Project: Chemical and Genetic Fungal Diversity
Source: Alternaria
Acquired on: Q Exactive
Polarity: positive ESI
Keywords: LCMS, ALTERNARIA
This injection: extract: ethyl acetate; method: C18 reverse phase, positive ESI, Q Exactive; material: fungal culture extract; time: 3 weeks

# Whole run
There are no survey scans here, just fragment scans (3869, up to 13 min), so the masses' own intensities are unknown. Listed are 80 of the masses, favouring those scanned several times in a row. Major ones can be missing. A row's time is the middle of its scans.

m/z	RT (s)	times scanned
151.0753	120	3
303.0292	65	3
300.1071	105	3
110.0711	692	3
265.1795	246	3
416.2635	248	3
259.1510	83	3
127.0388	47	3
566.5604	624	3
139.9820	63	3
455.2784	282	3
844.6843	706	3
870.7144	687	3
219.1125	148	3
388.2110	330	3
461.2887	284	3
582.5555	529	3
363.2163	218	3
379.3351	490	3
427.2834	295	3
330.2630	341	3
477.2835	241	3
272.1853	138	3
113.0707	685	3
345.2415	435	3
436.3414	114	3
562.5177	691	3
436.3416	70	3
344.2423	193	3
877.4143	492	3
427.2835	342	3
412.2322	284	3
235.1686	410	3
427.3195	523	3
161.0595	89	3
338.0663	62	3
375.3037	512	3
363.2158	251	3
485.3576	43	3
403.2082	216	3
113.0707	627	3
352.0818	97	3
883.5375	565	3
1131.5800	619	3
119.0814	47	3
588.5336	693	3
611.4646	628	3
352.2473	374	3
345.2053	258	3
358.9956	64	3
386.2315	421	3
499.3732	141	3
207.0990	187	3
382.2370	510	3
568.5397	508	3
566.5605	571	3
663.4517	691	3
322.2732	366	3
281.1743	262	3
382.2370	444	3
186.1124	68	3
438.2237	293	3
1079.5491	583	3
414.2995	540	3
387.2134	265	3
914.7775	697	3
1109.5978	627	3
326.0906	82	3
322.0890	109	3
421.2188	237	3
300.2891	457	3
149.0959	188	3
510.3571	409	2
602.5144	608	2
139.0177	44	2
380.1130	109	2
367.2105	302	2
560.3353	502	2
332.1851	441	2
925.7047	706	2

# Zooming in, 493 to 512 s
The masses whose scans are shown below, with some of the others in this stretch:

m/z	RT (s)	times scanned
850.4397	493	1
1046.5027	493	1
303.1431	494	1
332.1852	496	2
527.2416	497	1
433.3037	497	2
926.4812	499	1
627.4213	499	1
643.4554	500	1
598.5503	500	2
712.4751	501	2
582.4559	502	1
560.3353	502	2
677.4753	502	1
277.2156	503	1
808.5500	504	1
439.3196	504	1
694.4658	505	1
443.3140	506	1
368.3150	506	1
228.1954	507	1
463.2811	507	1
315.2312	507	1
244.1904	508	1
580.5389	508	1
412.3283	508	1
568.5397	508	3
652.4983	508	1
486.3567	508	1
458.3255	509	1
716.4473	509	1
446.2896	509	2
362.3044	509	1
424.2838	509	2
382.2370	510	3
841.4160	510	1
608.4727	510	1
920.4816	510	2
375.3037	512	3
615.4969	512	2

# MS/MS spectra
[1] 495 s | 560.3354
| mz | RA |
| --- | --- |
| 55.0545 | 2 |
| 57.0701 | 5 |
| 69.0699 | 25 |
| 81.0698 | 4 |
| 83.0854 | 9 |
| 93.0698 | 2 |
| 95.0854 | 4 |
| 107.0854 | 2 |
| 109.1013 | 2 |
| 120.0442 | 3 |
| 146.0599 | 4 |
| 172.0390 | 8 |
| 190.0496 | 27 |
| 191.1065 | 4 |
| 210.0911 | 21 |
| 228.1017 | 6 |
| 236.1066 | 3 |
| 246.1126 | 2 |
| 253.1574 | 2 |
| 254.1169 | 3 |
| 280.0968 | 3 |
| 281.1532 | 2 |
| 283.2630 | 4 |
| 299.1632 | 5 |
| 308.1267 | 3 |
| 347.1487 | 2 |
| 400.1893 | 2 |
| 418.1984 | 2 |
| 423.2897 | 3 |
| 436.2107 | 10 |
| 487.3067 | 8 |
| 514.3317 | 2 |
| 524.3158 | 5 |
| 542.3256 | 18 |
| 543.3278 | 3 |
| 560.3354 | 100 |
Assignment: Best ion formula, uncertain: C35H46NO5+. Estimated probability 0.78.
Peak assignments: 55.0545 = C4H7+; 57.0701 = C4H9+; 69.0699 = C5H9+; 81.0698 = C6H9+; 83.0854 = C6H11+; 93.0698 = C7H9+; 95.0854 = C7H11+; 107.0854 = C8H11+; 109.1013 = C8H13+; 120.0442 = C7H6NO+; 146.0599 = C9H8NO+; 172.0390 = C10H6NO2+; 190.0496 = C10H8NO3+; 191.1065 = C12H15O2+; 210.0911 = C14H12NO+; 228.1017 = C14H14NO2+; 236.1066 = C16H14NO+; 246.1126 = C14H16NO3+; 253.1574 = C18H21O+; 254.1169 = C16H16NO2+; 280.0968 = C17H14NO3+; 281.1532 = C19H21O2+; 283.2630 = C18H35O2+; 299.1632 = C19H23O3+; 308.1267 = C19H18NO3+; 400.1893 = C26H26NO3+ (loss of C9H20O2); 423.2897 = C28H39O3+ (loss of C7H7NO2); 436.2107 = C26H30NO5+ (loss of C9H16); 487.3067 = C32H41NO3+•; 514.3317 = C34H44NO3+ (loss of CH2O2); 524.3158 = C35H42NO3+ (loss of 2 H2O); 542.3256 = C35H44NO4+ (loss of H2O); 560.3354 = C35H46NO5+ precursor

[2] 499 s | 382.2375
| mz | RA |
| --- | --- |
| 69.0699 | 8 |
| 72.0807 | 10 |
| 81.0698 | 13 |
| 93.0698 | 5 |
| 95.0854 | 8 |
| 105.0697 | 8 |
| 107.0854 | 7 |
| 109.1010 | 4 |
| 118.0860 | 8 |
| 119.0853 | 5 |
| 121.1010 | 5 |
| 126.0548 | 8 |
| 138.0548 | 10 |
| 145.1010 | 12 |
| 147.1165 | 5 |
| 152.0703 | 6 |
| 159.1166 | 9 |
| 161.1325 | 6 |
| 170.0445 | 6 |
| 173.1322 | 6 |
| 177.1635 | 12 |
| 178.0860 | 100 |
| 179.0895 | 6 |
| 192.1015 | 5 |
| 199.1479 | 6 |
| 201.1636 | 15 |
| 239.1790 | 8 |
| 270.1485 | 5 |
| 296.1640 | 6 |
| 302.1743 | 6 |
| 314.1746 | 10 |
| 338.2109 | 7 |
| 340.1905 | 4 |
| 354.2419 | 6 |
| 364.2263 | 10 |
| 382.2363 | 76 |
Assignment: Composition C24H32NO3+; not identified further. Estimated probability 1.00.
Peak assignments: 69.0699 = C5H9+; 72.0807 = C4H10N+; 81.0698 = C6H9+; 93.0698 = C7H9+; 95.0854 = C7H11+; 105.0697 = C8H9+; 107.0854 = C8H11+; 109.1010 = C8H13+; 118.0860 = C5H12NO2+; 119.0853 = C9H11+; 126.0548 = C6H8NO2+; 138.0548 = C7H8NO2+; 145.1010 = C11H13+; 147.1165 = C11H15+; 152.0703 = C8H10NO2+; 159.1166 = C12H15+; 161.1325 = C12H17+; 173.1322 = C13H17+; 177.1635 = C13H21+; 178.0860 = C10H12NO2+; 192.1015 = C11H14NO2+ (loss of C13H18O); 199.1479 = C15H19+ (loss of C9H13NO3); 201.1636 = C15H21+ (loss of C9H11NO3); 239.1790 = C18H23+ (loss of C6H9NO3); 270.1485 = C17H20NO2+ (loss of C7H12O); 296.1640 = C19H22NO2+ (loss of C5H10O); 302.1743 = C18H24NO3+ (loss of C6H8); 314.1746 = C19H24NO3+ (loss of C5H8); 338.2109 = C22H28NO2+ (loss of C2H4O); 340.1905 = C21H26NO3+ (loss of C3H6); 354.2419 = C23H32NO2+ (loss of CO); 364.2263 = C24H30NO2+ (loss of H2O); 382.2363 = C24H32NO3+ precursor

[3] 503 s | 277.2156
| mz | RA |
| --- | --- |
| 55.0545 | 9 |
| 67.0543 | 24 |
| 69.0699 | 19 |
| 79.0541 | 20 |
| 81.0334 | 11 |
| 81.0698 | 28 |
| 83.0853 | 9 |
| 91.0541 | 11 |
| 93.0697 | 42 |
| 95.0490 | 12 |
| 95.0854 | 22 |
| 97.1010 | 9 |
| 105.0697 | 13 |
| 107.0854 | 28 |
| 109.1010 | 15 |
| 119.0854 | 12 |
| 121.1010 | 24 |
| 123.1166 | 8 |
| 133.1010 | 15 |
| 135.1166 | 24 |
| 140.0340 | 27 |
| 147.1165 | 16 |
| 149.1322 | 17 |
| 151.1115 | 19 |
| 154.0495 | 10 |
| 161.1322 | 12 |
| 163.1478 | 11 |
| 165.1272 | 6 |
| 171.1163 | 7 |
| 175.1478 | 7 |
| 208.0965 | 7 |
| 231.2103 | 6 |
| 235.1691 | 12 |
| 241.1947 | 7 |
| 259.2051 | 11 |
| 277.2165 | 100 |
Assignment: Composition C18H29O2+; not identified further. Estimated probability 1.00.
Peak assignments: 55.0545 = C4H7+; 67.0543 = C5H7+; 69.0699 = C5H9+; 79.0541 = C6H7+ (loss of C12H22O2); 81.0334 = C5H5O+ (loss of C13H24O); 81.0698 = C6H9+ (loss of C12H20O2); 83.0853 = C6H11+ (loss of C12H18O2); 91.0541 = C7H7+ (loss of C11H22O2); 93.0697 = C7H9+ (loss of C11H20O2); 95.0490 = C6H7O+ (loss of C12H22O); 95.0854 = C7H11+ (loss of C11H18O2); 97.1010 = C7H13+ (loss of C11H16O2); 105.0697 = C8H9+ (loss of C10H20O2); 107.0854 = C8H11+ (loss of C10H18O2); 109.1010 = C8H13+ (loss of C10H16O2); 119.0854 = C9H11+ (loss of C9H18O2); 123.1166 = C9H15+ (loss of C9H14O2); 133.1010 = C10H13+ (loss of C8H16O2); 135.1166 = C10H15+ (loss of C8H14O2); 147.1165 = C11H15+ (loss of C7H14O2); 149.1322 = C11H17+ (loss of C7H12O2); 151.1115 = C10H15O+ (loss of C8H14O); 161.1322 = C12H17+ (loss of C6H12O2); 163.1478 = C12H19+ (loss of C6H10O2); 165.1272 = C11H17O+ (loss of C7H12O); 175.1478 = C13H19+ (loss of C5H10O2); 231.2103 = C17H27+ (loss of CH2O2); 235.1691 = C15H23O2+ (loss of C3H6); 241.1947 = C18H25+ (loss of 2 H2O); 259.2051 = C18H27O+ (loss of H2O); 277.2165 = C18H29O2+ precursor

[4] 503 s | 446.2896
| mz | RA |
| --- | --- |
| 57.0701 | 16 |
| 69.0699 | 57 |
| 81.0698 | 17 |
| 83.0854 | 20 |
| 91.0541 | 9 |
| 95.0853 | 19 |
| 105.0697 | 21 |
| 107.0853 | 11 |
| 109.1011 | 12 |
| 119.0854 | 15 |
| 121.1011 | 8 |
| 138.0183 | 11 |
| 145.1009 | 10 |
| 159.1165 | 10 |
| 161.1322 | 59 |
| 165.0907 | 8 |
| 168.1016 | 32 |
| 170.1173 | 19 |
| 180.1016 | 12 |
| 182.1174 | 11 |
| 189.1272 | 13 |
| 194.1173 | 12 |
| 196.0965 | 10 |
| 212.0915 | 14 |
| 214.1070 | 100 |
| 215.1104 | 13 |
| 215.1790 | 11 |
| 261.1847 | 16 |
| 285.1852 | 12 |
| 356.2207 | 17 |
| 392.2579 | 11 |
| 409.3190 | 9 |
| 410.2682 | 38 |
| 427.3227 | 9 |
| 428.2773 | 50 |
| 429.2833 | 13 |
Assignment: Composition C26H40NO5+; not identified further. Estimated probability 1.00.
Peak assignments: 57.0701 = C4H9+; 69.0699 = C5H9+; 81.0698 = C6H9+; 83.0854 = C6H11+; 91.0541 = C7H7+; 95.0853 = C7H11+; 105.0697 = C8H9+; 107.0853 = C8H11+; 109.1011 = C8H13+; 119.0854 = C9H11+; 138.0183 = C6H4NO3+; 145.1009 = C11H13+; 159.1165 = C12H15+; 161.1322 = C12H17+; 165.0907 = C10H13O2+; 168.1016 = C9H14NO2+; 170.1173 = C9H16NO2+; 180.1016 = C10H14NO2+; 182.1174 = C10H16NO2+; 189.1272 = C13H17O+; 194.1173 = C11H16NO2+; 196.0965 = C10H14NO3+; 212.0915 = C10H14NO4+; 214.1070 = C10H16NO4+; 215.1790 = C16H23+; 261.1847 = C17H25O2+ (loss of C9H15NO3); 285.1852 = C19H25O2+ (loss of C7H15NO3); 356.2207 = C22H30NO3+ (loss of C4H10O2); 392.2579 = C26H34NO2+ (loss of 3 H2O); 410.2682 = C26H36NO3+ (loss of 2 H2O)

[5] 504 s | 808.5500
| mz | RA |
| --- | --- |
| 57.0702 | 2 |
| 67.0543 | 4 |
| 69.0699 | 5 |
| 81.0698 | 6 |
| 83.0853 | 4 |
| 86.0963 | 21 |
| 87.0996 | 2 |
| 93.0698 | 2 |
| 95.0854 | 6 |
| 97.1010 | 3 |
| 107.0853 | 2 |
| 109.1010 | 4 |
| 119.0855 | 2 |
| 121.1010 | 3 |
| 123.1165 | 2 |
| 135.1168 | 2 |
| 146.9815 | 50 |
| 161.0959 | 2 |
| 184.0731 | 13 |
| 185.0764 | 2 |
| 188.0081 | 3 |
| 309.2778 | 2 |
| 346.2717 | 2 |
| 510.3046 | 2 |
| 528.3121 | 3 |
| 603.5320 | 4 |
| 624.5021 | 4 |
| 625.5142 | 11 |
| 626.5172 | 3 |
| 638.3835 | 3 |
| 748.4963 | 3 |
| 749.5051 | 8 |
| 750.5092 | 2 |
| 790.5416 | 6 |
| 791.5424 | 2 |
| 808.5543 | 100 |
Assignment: Neutral losses: H2O to 790.5416. Small ions: 109.1010 C8H13+, 97.1010 C7H13+, 95.0854 C7H11+, 86.0963 C5H12N+, 83.0853 C6H11+, 81.0698 C6H9+, 69.0699 C5H9+, 67.0543 C5H7+.

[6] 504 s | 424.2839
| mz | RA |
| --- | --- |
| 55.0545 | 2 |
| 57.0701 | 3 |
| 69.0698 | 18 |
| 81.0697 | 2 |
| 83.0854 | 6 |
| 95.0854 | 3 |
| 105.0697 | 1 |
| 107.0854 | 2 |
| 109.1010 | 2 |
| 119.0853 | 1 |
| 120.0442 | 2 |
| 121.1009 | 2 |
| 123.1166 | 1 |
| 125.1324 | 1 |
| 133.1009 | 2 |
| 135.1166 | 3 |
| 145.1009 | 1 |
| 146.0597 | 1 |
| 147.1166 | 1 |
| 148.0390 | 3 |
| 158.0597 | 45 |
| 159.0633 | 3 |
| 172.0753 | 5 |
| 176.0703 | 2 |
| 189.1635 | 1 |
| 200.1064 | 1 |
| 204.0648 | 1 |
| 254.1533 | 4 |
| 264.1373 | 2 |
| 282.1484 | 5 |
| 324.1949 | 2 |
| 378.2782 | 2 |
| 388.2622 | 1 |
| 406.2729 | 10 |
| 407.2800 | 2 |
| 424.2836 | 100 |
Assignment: Composition C27H38NO3+; not identified further. Estimated probability 0.98.
Peak assignments: 57.0701 = C4H9+; 69.0698 = C5H9+; 81.0697 = C6H9+; 83.0854 = C6H11+; 95.0854 = C7H11+; 107.0854 = C8H11+; 109.1010 = C8H13+; 135.1166 = C10H15+; 148.0390 = C8H6NO2+; 158.0597 = C10H8NO+; 172.0753 = C11H10NO+; 254.1533 = C17H20NO+ (loss of C10H18O2); 282.1484 = C18H20NO2+ (loss of C9H18O); 378.2782 = C26H36NO+ (loss of CH2O2); 406.2729 = C27H36NO2+ (loss of H2O); 424.2836 = C27H38NO3+ precursor

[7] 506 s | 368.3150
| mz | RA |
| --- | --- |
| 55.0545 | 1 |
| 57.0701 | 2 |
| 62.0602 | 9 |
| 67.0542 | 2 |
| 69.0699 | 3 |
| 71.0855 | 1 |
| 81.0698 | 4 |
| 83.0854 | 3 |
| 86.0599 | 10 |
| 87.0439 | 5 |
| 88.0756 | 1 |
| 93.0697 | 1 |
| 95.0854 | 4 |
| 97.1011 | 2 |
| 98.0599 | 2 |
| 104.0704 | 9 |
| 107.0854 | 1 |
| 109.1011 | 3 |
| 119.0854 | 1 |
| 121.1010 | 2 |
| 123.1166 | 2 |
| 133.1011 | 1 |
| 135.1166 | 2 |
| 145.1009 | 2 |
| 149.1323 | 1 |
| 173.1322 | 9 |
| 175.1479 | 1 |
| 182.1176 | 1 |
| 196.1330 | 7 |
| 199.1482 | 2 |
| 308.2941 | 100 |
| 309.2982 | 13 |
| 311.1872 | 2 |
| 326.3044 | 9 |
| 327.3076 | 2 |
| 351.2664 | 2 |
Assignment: Tentatively 2-[[(Z)-octadec-9-enoyl]amino]ethyl acetate, CCCCCCCCC=CCCCCCCCC(=O)NCCOC(C)=O or a related isomer (C22H41NO3, [M+H]+). Estimated probability 0.61. Class: Fatty Acyls.
Peak assignments: 62.0602 = C2H8NO+; 81.0698 = C6H9+; 86.0599 = C4H8NO+; 87.0439 = C4H7O2+; 104.0704 = C4H10NO2+; 173.1322 = C13H17+; 196.1330 = C11H18NO2+ (loss of C11H24O); 308.2941 = C20H38NO+ (loss of C2H4O2); 326.3044 = C20H40NO2+ (loss of C2H2O)

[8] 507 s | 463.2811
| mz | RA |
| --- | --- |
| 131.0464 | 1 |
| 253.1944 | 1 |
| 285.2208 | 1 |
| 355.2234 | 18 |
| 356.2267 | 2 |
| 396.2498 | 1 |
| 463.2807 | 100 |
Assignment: Likely formula C28H40O4 ([M+Na]+, ion C28H40NaO4+). Estimated probability 0.75.
Peak assignments: 131.0464 = C7H8NaO+; 253.1944 = C19H25+; 285.2208 = C20H29O+ (loss of C8H11NaO3); 355.2234 = C21H32NaO3+ (loss of C7H8O); 463.2807 = C28H40NaO4+ precursor
Structure candidates for C28H40O4 [M+Na]+, most likely first: Jiangxienone, CC(C)C(C)C=CC(C)C1CCC2C(=CC(=O)OC3(C)CCC=CC3=O)C(=O)CCC21C: 0.48; other: 0.52

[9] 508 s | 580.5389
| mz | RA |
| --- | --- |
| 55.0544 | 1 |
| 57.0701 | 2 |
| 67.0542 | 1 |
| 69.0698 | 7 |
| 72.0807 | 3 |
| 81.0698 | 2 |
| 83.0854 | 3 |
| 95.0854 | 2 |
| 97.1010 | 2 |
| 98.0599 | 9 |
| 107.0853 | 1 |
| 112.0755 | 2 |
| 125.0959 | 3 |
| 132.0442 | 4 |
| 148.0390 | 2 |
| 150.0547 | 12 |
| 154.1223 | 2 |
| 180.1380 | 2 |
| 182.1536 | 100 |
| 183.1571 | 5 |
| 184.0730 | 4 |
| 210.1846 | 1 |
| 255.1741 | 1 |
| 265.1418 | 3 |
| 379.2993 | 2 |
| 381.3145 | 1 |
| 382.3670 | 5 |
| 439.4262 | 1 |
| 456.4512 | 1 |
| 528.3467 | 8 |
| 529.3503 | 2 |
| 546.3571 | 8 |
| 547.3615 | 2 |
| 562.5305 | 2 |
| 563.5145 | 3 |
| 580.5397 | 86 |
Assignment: Tentative formulas, best first: C35H70N3O3+, score 0.75. The first would be C35H69N3O3 as [M+H]+. Assuming C35H70N3O3+: assigned product ions: 382.3670 C24H48NO2+, 182.1536 C11H20NO+, 150.0547 C8H8NO2+, 132.0442 C8H6NO+, 98.0599 C5H8NO+, 69.0698 C5H9+.

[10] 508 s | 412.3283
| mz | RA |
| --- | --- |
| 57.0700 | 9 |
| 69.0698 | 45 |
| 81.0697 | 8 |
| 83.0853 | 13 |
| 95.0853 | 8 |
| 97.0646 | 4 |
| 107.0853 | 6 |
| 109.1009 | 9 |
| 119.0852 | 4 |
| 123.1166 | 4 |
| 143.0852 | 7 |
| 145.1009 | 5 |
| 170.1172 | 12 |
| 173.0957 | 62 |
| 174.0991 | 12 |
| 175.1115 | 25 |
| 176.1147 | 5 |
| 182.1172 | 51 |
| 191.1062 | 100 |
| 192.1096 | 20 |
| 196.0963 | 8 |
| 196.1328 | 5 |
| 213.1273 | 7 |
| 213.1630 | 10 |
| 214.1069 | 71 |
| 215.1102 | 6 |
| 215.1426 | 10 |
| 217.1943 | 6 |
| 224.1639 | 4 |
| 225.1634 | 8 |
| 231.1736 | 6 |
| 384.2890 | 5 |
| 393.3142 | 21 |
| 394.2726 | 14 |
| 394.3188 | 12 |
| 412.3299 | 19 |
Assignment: Likely formula C28H42O2 ([M+H]+, ion C28H43O2+). What was isolated is the M+1 isotope of that ion. Estimated probability 0.80.

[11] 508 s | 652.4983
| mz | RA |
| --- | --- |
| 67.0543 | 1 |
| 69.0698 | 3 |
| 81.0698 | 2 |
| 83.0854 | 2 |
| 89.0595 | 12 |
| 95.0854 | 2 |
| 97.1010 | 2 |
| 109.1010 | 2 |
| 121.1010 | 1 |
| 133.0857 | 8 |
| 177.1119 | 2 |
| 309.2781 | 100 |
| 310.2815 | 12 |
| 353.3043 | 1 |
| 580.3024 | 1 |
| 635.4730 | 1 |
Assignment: Tentatively CCCCCCCCC=CCCCCCCCC(=O)OCCOCCOCCOCCOCCOCCOCCOCCO or a related isomer (C34H66O10, [M+NH4]+). Estimated probability 0.59.
Peak assignments: 309.2781 = C20H37O2+

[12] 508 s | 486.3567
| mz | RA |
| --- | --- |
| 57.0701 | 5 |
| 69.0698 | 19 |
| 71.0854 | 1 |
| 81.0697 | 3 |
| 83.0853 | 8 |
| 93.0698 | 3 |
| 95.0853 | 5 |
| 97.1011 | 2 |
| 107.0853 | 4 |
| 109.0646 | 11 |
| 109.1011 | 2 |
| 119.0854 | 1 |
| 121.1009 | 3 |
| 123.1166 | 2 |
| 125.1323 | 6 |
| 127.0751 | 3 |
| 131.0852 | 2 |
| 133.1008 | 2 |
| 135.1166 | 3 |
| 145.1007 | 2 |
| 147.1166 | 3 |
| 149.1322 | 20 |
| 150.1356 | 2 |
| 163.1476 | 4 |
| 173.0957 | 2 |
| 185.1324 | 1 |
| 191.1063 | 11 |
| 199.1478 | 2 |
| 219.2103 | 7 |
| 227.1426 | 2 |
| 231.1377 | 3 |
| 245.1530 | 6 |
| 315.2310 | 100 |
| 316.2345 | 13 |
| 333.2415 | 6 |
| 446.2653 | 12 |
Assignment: Best ion formula, uncertain: C30H48NO4+. This ion alone may not settle the call. Estimated probability 0.77.
Peak assignments: 57.0701 = C4H9+; 69.0698 = C5H9+; 83.0853 = C6H11+; 95.0853 = C7H11+; 107.0853 = C8H11+; 109.0646 = C7H9O+; 125.1323 = C9H17+; 149.1322 = C11H17+; 191.1063 = C12H15O2+; 219.2103 = C16H27+; 245.1530 = C16H21O2+; 315.2310 = C21H31O2+ (loss of C9H17NO2); 333.2415 = C21H33O3+ (loss of C9H15NO)

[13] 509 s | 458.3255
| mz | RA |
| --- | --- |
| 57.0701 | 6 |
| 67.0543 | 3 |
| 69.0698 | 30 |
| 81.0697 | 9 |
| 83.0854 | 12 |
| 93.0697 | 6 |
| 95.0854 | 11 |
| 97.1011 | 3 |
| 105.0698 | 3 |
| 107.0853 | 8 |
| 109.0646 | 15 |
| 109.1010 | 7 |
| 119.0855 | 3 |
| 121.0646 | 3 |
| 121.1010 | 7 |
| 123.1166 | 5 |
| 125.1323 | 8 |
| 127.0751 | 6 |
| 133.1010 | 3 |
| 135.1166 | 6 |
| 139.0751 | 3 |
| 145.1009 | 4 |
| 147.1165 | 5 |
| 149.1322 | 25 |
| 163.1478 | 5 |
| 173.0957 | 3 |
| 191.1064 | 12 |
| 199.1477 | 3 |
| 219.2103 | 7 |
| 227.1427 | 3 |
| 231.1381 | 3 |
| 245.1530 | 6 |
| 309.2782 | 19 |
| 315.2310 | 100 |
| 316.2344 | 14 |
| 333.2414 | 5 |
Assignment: Elutes with scan 8, and the two masses fit one molecule, C28H40O4, as [M+Na]+ there and [M+NH4]+ here. [M+NH4]+ of C28H40O4; best candidate, uncertain: Jiangxienone, CC(C)C(C)C=CC(C)C1CCC2C(=CC(=O)OC3(C)CCC=CC3=O)C(=O)CCC21C. Estimated probability 0.59.
Peak assignments: 57.0701 = C4H9+; 69.0698 = C5H9+; 81.0697 = C6H9+; 83.0854 = C6H11+; 93.0697 = C7H9+; 95.0854 = C7H11+; 107.0853 = C8H11+; 109.0646 = C7H9O+; 109.1010 = C8H13+; 123.1166 = C9H15+; 125.1323 = C9H17+; 127.0751 = C7H11O2+; 135.1166 = C10H15+; 145.1009 = C11H13+; 147.1165 = C11H15+; 149.1322 = C11H17+; 163.1478 = C12H19+; 191.1064 = C12H15O2+; 219.2103 = C16H27+; 245.1530 = C16H21O2+; 309.2782 = C20H37O2+ (loss of C8H7NO2); 315.2310 = C21H31O2+ (loss of C7H13NO2); 333.2414 = C21H33O3+ (loss of C7H11NO)
Structure candidates for C28H40O4 [M+NH4]+, most likely first: Jiangxienone, CC(C)C(C)C=CC(C)C1CCC2C(=CC(=O)OC3(C)CCC=CC3=O)C(=O)CCC21C: 0.59; other: 0.41

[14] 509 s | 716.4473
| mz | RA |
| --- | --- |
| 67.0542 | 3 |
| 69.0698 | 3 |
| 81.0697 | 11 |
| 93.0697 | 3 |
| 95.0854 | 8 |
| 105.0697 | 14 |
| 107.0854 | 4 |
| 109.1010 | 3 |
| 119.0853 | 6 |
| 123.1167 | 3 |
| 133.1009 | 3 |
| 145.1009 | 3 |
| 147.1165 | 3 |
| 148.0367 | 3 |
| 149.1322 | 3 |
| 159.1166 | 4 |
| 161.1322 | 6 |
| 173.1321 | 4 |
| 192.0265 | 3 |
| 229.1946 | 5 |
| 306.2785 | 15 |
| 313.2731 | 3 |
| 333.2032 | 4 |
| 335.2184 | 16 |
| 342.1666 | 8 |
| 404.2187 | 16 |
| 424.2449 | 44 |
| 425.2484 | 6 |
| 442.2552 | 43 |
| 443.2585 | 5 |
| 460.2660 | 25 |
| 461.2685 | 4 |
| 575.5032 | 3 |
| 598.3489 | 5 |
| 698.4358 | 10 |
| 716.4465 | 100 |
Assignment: Neutral losses: H2O to 698.4358. Small ions: 173.1321 C13H17+, 161.1322 C12H17+, 159.1166 C12H15+, 149.1322 C11H17+, 147.1165 C11H15+, 145.1009 C11H13+, 133.1009 C10H13+, 123.1167 C9H15+, 119.0853 C9H11+, 109.1010 C8H13+, 107.0854 C8H11+, 105.0697 C8H9+, 95.0854 C7H11+, 93.0697 C7H9+, 81.0697 C6H9+, 69.0698 C5H9+, 67.0542 C5H7+.

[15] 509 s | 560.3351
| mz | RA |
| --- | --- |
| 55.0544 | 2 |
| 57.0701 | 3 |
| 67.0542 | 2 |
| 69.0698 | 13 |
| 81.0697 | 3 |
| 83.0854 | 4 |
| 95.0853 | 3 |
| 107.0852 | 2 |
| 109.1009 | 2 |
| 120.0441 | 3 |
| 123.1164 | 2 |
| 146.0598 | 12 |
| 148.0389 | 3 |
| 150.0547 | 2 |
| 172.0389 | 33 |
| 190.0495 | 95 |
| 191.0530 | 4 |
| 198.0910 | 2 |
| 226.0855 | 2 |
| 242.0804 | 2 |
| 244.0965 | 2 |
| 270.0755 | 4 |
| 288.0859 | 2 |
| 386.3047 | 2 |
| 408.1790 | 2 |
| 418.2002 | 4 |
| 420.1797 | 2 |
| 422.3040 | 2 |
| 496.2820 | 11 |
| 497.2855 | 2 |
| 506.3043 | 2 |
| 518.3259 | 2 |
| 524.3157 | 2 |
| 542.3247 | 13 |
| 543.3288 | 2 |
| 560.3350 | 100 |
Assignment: Best ion formula, uncertain: C35H46NO5+. This ion alone may not settle the call. Estimated probability 0.63.
Peak assignments: 69.0698 = C5H9+; 83.0854 = C6H11+; 146.0598 = C9H8NO+; 172.0389 = C10H6NO2+; 190.0495 = C10H8NO3+; 542.3247 = C35H44NO4+ (loss of H2O); 560.3350 = C35H46NO5+ precursor

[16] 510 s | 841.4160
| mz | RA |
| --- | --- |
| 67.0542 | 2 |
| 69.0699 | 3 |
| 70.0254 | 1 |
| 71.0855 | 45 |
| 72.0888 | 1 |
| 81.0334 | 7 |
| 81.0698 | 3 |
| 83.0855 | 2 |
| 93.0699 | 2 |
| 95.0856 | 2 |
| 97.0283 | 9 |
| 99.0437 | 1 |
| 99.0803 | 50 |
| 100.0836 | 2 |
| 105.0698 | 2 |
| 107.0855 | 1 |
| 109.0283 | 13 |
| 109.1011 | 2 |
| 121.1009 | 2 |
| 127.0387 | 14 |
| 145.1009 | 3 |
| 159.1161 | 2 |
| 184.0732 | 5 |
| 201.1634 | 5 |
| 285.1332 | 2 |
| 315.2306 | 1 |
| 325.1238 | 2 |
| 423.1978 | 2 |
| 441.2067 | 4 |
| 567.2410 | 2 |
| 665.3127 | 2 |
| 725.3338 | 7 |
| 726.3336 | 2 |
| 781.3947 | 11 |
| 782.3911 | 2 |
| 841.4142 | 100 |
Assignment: Best ion formula, uncertain: C40H66NaO17+. Estimated probability 0.64.
Peak assignments: 69.0699 = C5H9+; 71.0855 = C5H11+; 81.0334 = C5H5O+; 81.0698 = C6H9+; 95.0856 = C7H11+; 97.0283 = C5H5O2+; 99.0803 = C6H11O+; 105.0698 = C8H9+; 109.0283 = C6H5O2+; 127.0387 = C6H7O3+; 145.1009 = C11H13+; 201.1634 = C15H21+; 423.1978 = C20H32NaO8+; 441.2067 = C29H29O4+; 665.3127 = C32H50NaO13+ (loss of C8H16O4); 725.3338 = C34H54NaO15+ (loss of C6H12O2); 781.3947 = C38H62NaO15+ (loss of C2H4O2); 841.4142 = C40H66NaO17+ precursor

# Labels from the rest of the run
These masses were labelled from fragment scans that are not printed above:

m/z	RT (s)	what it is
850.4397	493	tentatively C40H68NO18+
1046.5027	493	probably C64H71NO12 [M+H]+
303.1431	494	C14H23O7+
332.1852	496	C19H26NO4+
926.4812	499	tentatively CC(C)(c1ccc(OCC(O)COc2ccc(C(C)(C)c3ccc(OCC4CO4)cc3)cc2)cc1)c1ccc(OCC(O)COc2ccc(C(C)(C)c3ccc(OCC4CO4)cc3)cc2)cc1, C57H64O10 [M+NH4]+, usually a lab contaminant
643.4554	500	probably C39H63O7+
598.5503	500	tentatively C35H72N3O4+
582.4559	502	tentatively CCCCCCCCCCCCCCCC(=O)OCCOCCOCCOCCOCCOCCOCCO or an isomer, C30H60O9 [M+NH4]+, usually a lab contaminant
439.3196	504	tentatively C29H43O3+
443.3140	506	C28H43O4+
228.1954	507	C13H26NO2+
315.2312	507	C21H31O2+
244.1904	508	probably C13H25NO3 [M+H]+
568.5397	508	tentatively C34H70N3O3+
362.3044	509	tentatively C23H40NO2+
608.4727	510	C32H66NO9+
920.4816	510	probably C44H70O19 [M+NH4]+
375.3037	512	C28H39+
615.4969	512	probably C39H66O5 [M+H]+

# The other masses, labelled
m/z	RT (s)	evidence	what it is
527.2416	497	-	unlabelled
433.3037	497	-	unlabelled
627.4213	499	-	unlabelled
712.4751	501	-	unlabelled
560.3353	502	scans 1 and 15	tentatively C35H46NO5+
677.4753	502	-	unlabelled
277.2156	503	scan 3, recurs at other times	C18H29O2+ (perhaps background, or a peak's tail)
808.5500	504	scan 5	unlabelled
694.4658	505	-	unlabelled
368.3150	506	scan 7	tentatively 2-[[(Z)-octadec-9-enoyl]amino]ethyl acetate or an isomer, C22H41NO3 [M+H]+, usually a lab contaminant
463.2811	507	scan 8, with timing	probably [M+Na]+ of the molecule that gives 458.3255 (tentatively Jiangxienone)
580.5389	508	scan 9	unlabelled
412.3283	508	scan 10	perhaps an isotope peak of C28H43O2+
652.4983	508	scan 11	tentatively CCCCCCCCC=CCCCCCCCC(=O)OCCOCCOCCOCCOCCOCCOCCOCCO or an isomer, C34H66O10 [M+NH4]+, usually a lab contaminant
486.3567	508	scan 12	tentatively C30H48NO4+
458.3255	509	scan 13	tentatively Jiangxienone, C28H40O4 [M+NH4]+
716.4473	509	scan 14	unlabelled
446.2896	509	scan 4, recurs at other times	C26H40NO5+ (perhaps background, or a peak's tail)
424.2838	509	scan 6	C27H38NO3+
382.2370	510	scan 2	C24H32NO3+
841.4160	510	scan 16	tentatively C40H66NaO17+

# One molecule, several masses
- At 509 s, 2 masses probably come from one molecule, tentatively Jiangxienone (C28H40O4): 458.3255 [M+NH4]+ and 463.2811 [M+Na]+.